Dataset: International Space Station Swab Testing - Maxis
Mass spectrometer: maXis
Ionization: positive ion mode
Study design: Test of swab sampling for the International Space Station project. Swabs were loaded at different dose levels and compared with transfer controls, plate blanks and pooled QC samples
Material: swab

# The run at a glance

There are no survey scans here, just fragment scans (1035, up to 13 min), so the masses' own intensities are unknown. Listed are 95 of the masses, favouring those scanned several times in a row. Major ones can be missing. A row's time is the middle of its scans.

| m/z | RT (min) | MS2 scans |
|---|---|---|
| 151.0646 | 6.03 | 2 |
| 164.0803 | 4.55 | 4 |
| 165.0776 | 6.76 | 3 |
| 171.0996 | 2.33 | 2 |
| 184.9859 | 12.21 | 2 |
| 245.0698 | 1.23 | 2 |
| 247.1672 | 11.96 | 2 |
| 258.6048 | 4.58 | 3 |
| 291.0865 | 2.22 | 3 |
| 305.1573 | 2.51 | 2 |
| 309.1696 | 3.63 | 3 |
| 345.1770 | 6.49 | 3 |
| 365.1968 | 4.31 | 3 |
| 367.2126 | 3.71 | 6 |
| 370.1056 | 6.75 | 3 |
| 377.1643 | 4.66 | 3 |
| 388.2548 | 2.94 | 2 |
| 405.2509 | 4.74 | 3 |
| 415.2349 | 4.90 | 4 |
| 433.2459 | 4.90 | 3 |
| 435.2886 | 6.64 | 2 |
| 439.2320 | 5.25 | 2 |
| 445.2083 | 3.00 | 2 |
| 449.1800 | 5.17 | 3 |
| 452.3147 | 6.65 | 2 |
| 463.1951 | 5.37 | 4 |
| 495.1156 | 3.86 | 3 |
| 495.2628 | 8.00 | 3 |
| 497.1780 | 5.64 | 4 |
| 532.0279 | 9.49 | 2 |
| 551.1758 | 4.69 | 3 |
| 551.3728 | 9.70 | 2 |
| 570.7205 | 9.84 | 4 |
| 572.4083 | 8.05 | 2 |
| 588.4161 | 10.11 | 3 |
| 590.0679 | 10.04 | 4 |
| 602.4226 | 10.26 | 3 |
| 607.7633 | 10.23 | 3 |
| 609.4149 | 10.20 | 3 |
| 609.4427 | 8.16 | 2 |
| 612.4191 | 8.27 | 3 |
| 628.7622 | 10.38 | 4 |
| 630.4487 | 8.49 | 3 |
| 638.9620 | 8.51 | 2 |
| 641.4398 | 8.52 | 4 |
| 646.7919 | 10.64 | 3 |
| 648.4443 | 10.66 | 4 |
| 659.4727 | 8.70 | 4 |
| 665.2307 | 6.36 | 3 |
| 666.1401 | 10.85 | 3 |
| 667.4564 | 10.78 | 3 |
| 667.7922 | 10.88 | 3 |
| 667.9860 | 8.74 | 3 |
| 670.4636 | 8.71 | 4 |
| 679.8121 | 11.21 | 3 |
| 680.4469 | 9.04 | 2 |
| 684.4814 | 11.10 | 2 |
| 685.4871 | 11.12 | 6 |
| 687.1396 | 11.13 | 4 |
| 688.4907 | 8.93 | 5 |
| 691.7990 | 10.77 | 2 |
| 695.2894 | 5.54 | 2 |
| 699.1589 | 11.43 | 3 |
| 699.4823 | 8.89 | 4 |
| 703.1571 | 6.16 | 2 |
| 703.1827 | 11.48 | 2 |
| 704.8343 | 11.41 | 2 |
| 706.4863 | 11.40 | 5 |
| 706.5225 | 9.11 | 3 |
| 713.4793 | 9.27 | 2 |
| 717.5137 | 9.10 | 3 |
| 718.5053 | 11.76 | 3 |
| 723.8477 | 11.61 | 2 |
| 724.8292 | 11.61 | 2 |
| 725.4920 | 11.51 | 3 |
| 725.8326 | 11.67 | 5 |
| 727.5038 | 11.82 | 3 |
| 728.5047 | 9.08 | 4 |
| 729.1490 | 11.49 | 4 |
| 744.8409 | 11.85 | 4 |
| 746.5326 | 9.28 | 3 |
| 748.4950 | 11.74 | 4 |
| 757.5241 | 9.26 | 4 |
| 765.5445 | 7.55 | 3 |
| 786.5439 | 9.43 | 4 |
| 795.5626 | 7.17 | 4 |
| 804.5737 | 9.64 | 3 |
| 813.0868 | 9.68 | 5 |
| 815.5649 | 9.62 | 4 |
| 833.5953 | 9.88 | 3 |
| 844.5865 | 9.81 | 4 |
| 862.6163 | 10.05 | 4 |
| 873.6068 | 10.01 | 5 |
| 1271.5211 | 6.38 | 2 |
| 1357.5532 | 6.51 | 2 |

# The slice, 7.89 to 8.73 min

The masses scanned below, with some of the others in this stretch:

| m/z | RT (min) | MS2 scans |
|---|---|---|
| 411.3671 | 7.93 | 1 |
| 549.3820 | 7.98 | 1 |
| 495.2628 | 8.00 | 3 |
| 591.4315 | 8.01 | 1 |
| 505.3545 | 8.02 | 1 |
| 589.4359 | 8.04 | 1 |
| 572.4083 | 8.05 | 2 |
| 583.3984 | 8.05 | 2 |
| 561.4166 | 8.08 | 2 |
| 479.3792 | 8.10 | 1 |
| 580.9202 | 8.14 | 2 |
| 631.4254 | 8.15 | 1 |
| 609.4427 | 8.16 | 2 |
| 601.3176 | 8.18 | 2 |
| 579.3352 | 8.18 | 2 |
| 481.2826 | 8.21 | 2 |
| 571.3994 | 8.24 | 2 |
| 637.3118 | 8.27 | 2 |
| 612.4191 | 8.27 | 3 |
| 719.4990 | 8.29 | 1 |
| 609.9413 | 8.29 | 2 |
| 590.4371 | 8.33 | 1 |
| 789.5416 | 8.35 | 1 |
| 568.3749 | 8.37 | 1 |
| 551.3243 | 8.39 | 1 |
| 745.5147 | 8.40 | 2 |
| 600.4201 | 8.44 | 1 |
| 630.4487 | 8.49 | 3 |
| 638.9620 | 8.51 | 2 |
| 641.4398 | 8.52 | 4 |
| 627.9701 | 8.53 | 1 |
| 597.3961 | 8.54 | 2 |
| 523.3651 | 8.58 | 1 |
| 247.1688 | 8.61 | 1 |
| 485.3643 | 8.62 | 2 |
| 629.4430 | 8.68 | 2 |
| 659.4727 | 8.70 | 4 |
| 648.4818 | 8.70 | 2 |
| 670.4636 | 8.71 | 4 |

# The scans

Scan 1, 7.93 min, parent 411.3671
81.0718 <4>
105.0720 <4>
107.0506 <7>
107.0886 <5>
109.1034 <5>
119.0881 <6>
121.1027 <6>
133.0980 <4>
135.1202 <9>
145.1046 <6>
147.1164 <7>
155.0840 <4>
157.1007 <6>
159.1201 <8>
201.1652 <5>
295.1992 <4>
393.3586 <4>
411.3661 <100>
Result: Ion formula C29H47O+; adduct and structure open. This scan alone may not settle the call.

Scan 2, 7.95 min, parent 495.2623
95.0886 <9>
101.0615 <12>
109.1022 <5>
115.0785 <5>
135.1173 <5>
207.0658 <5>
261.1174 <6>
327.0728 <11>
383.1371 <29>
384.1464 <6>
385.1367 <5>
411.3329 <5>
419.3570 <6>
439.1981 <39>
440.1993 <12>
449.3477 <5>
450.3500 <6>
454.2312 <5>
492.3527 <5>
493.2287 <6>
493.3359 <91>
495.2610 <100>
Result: Mass differences fit C4H8 to 439.1981. Low-mass fragments fit 109.1022 C8H13+. No formula scored well. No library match.

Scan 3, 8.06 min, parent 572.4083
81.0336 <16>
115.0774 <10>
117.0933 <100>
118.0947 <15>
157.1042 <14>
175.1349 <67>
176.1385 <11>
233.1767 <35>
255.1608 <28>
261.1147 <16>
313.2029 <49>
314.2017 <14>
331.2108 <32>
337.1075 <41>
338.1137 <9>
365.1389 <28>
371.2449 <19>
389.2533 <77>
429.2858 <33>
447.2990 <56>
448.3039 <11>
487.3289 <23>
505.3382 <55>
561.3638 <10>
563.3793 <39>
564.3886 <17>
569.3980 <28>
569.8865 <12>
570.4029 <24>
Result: Low-mass fragments fit 117.0933 C6H13O2+, 115.0774 C6H11O2+. No formula scored well. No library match.

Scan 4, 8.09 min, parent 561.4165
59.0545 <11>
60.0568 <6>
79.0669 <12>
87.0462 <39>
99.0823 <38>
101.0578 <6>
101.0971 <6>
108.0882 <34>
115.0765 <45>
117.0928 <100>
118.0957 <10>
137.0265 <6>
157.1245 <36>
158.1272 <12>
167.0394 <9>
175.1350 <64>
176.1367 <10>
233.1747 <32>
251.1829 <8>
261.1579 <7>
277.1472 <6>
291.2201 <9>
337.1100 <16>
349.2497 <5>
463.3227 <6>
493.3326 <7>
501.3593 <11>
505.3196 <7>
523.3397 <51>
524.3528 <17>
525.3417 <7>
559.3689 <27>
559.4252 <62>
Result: Low-mass fragments fit 157.1245 C9H17O2+, 99.0823 C6H11O+, 87.0462 C4H7O2+. No formula scored well. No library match.

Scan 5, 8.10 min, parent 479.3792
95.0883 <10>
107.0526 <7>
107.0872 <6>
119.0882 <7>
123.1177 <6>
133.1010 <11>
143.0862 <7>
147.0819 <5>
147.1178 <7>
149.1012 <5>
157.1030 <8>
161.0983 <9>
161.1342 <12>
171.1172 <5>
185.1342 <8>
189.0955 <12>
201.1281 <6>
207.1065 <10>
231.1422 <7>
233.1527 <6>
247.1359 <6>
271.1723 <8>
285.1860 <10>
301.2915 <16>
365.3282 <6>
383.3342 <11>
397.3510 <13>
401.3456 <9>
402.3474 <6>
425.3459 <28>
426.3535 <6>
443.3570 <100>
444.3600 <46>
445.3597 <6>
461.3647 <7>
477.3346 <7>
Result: Best ion formula, uncertain: C29H51O5+. The call may need more than this one scan. Confidence 0.64.
Peaks:
- m/z 107.0872 C8H11+
- m/z 123.1177 C9H15+
- m/z 133.1010 C10H13+
- m/z 143.0862 C11H11+
- m/z 147.0819 C10H11O+
- m/z 147.1178 C11H15+
- m/z 157.1030 C12H13+
- m/z 161.0983 C11H13O+
- m/z 161.1342 C12H17+
- m/z 171.1172 C13H15+
- m/z 185.1342 C14H17+
- m/z 201.1281 C14H17O+
- m/z 233.1527 C15H21O2+
- m/z 247.1359 C15H19O3+
- m/z 301.2915 C22H37+
- m/z 383.3342 C27H43O+
- m/z 397.3510 C28H45O+
- m/z 401.3456 C27H45O2+
- m/z 425.3459 C29H45O2+
- m/z 443.3570 C29H47O3+
- m/z 461.3647 C29H49O4+

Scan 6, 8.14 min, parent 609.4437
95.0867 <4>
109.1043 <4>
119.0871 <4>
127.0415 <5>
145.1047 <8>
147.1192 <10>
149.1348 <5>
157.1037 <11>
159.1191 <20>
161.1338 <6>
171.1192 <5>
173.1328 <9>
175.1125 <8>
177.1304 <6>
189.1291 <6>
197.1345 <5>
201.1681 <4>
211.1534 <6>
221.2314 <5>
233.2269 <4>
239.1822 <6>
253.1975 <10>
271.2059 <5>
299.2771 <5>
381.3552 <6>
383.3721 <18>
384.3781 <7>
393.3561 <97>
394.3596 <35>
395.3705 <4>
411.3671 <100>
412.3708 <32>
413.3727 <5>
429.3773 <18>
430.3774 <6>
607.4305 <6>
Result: Likely formula C35H60O8 ([M+H]+, ion C35H61O8+). This scan alone may not settle the call. Confidence 0.85.
Peaks:
- m/z 95.0867 C7H11+
- m/z 119.0871 C9H11+
- m/z 147.1192 C11H15+
- m/z 149.1348 C11H17+
- m/z 159.1191 C12H15+
- m/z 161.1338 C12H17+
- m/z 171.1192 C13H15+
- m/z 173.1328 C13H17+
- m/z 175.1125 C12H15O+
- m/z 189.1291 C13H17O+
- m/z 197.1345 C15H17+
- m/z 233.2269 C17H29+
- m/z 239.1822 C18H23+
- m/z 253.1975 C19H25+
- m/z 271.2059 C19H27O+
- m/z 299.2771 C22H35+
- m/z 381.3552 C28H45+
- m/z 383.3721 C28H47+
- m/z 395.3705 C29H47+
- m/z 411.3671 C29H47O+
- m/z 429.3773 C29H49O2+

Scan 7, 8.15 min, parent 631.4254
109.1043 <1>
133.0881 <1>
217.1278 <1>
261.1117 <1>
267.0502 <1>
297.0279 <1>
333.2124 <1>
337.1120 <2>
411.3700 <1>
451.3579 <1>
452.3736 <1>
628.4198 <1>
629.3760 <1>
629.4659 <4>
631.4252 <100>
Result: Comes out with scan 6, and together they fit one molecule, C35H60O8, as [M+H]+ there and [M+Na]+ here. The ion is then C35H60NaO8+.

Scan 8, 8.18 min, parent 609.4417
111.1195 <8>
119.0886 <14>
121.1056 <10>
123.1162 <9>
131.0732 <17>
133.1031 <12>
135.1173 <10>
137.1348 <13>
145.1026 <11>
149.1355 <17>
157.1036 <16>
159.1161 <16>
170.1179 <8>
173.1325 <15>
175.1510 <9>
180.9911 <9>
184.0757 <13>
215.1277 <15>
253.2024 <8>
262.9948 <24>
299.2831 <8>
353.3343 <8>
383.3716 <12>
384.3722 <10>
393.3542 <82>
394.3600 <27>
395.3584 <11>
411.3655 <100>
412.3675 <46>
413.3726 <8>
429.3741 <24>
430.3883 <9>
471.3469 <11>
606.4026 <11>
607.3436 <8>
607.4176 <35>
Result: Likely formula C35H60O8 ([M+H]+, ion C35H61O8+). This scan alone may not settle the call. Confidence 0.81.
Peaks:
- m/z 123.1162 C9H15+
- m/z 133.1031 C10H13+
- m/z 135.1173 C10H15+
- m/z 137.1348 C10H17+
- m/z 145.1026 C11H13+
- m/z 157.1036 C12H13+
- m/z 159.1161 C12H15+
- m/z 173.1325 C13H17+
- m/z 215.1277 C11H19O4+
- m/z 383.3716 C28H47+
- m/z 411.3655 C29H47O+
- m/z 429.3741 C29H49O2+

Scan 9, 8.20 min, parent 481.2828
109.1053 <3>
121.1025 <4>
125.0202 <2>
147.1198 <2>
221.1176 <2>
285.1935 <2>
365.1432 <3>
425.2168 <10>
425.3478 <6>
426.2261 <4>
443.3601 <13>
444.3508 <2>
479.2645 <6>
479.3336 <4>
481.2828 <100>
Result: Best ion formula, uncertain: C32H37N2O2+. This scan alone may not settle the call.

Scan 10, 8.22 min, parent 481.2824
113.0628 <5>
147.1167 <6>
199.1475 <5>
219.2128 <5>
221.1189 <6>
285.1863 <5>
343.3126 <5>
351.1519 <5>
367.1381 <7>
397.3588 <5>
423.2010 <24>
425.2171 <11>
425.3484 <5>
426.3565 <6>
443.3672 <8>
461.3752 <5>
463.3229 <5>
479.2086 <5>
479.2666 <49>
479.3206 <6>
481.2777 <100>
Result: Mass differences fit C4H8 to 425.2171. Ranked ion formulas (unconfirmed): C26H41O8+ 0.24. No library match.

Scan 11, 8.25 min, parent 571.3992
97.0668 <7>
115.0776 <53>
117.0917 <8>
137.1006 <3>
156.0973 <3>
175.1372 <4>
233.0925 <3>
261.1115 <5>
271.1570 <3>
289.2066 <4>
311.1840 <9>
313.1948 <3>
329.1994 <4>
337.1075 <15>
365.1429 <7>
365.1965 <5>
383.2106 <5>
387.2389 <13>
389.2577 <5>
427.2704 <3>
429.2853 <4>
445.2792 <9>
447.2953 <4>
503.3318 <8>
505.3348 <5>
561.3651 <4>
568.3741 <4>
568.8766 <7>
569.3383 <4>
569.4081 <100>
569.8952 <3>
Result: Low-mass fragments fit 115.0776 C6H11O2+, 97.0668 C6H9O+. No formula scored well. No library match.

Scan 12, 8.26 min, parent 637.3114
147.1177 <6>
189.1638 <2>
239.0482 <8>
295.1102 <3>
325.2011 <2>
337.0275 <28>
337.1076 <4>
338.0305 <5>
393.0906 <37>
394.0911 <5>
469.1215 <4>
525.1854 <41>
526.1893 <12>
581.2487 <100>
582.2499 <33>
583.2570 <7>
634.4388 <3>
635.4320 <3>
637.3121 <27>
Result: Mass differences fit C4H8 to 581.2487. Ranked ion formulas (unconfirmed): C29H49O15+ 0.16. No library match.

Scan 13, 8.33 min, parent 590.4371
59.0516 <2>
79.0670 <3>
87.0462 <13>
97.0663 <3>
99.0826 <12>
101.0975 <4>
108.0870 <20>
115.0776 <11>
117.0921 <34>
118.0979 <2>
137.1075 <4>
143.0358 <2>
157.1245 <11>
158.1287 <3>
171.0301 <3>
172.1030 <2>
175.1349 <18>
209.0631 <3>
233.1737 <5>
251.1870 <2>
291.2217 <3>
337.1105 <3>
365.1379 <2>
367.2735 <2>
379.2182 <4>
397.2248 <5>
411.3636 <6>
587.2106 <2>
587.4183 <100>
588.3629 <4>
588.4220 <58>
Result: Low-mass fragments fit 157.1245 C9H17O2+, 115.0776 C6H11O2+, 99.0826 C6H11O+, 87.0462 C4H7O2+. Ranked ion formulas (unconfirmed): C30H60N3O8+ 0.12. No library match.

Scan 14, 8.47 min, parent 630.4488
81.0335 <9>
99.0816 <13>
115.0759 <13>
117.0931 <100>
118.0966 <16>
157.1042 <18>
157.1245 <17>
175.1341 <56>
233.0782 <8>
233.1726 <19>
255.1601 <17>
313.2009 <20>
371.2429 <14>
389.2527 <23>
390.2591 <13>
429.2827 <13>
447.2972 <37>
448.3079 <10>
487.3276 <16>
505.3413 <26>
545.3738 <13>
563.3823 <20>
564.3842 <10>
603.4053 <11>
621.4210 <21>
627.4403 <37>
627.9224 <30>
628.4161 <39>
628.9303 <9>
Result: Low-mass fragments fit 157.1245 C9H17O2+, 117.0931 C6H13O2+. No formula scored well. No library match.

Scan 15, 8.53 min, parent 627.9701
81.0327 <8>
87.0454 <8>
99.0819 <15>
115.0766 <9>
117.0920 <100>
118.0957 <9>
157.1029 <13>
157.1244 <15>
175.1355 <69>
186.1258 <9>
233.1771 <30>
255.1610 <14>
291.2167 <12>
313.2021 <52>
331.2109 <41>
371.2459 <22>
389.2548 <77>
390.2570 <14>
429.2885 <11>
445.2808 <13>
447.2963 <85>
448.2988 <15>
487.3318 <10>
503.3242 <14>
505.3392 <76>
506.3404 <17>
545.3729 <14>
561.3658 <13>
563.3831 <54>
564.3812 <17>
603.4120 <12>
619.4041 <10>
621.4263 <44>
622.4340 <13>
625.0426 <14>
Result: Low-mass fragments fit 157.1244 C9H17O2+, 87.0454 C4H7O2+. No formula scored well. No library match.

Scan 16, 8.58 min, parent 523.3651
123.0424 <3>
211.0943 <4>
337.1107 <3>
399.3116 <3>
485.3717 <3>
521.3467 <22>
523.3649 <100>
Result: Best ion formula, uncertain: C28H52NaO7+. This scan alone may not settle the call.

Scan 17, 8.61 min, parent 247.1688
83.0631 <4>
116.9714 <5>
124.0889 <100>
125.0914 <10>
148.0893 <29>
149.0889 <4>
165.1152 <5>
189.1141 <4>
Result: Best ion formula, uncertain: C12H19N6+. Confidence 0.74.
Peaks:
- m/z 124.0889 C6H10N3+
- m/z 148.0893 C8H10N3+
- m/z 165.1152 C8H13N4+

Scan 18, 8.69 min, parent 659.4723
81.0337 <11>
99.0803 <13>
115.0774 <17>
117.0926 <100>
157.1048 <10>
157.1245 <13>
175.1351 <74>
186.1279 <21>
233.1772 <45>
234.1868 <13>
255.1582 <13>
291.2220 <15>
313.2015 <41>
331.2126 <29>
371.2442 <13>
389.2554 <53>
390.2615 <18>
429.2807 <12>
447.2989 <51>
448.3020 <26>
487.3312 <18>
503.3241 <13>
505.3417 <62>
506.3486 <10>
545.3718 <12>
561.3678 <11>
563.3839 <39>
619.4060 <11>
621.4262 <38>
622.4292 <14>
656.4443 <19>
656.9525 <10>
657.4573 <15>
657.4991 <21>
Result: Low-mass fragments fit 157.1245 C9H17O2+, 115.0774 C6H11O2+. Ranked ion formulas (unconfirmed): C36H67O10+ 0.22. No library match.

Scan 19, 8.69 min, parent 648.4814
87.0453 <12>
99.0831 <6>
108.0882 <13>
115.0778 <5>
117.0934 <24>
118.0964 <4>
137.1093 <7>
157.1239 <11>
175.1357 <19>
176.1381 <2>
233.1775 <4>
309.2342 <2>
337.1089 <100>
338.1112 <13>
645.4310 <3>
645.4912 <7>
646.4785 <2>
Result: Low-mass fragments fit 137.1093 C8H13N2+, 87.0453 C4H7O2+. No formula scored well. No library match.

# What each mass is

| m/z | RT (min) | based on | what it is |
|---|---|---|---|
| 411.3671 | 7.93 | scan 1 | probably C29H47O+ |
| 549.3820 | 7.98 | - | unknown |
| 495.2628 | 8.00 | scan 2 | unknown |
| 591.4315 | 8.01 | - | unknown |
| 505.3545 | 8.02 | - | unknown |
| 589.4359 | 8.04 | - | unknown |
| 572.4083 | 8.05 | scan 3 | unknown |
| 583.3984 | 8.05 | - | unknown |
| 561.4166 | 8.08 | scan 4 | unknown |
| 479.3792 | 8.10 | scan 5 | tentatively C29H51O5+ |
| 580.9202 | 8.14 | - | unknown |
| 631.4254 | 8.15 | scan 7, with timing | probably [M+Na]+ of the molecule that gives 609.4427 (C35H60O8) |
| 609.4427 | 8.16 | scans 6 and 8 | probably C35H60O8 [M+H]+ |
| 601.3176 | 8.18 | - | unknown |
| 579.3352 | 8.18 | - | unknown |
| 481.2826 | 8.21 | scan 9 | tentatively C32H37N2O2+ |
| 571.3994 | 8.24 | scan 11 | unknown |
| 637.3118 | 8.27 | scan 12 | unknown |
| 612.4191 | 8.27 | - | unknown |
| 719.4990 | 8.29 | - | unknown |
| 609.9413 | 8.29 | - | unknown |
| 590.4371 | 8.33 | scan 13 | unknown |
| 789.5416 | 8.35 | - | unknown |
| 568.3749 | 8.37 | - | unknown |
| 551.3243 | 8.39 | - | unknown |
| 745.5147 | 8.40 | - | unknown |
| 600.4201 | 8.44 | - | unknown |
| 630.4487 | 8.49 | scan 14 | unknown |
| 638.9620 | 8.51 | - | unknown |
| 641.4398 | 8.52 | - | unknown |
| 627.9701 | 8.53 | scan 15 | unknown |
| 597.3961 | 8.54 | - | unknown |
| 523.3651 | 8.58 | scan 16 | tentatively C28H52NaO7+ |
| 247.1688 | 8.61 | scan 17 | tentatively C12H19N6+ |
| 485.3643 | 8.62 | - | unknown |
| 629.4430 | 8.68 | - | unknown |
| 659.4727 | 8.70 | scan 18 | unknown |
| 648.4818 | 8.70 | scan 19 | unknown |
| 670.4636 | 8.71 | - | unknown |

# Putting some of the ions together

- At 8.16 min, 2 masses probably come from one molecule, C35H60O8: 609.4427 [M+H]+ and 631.4254 [M+Na]+.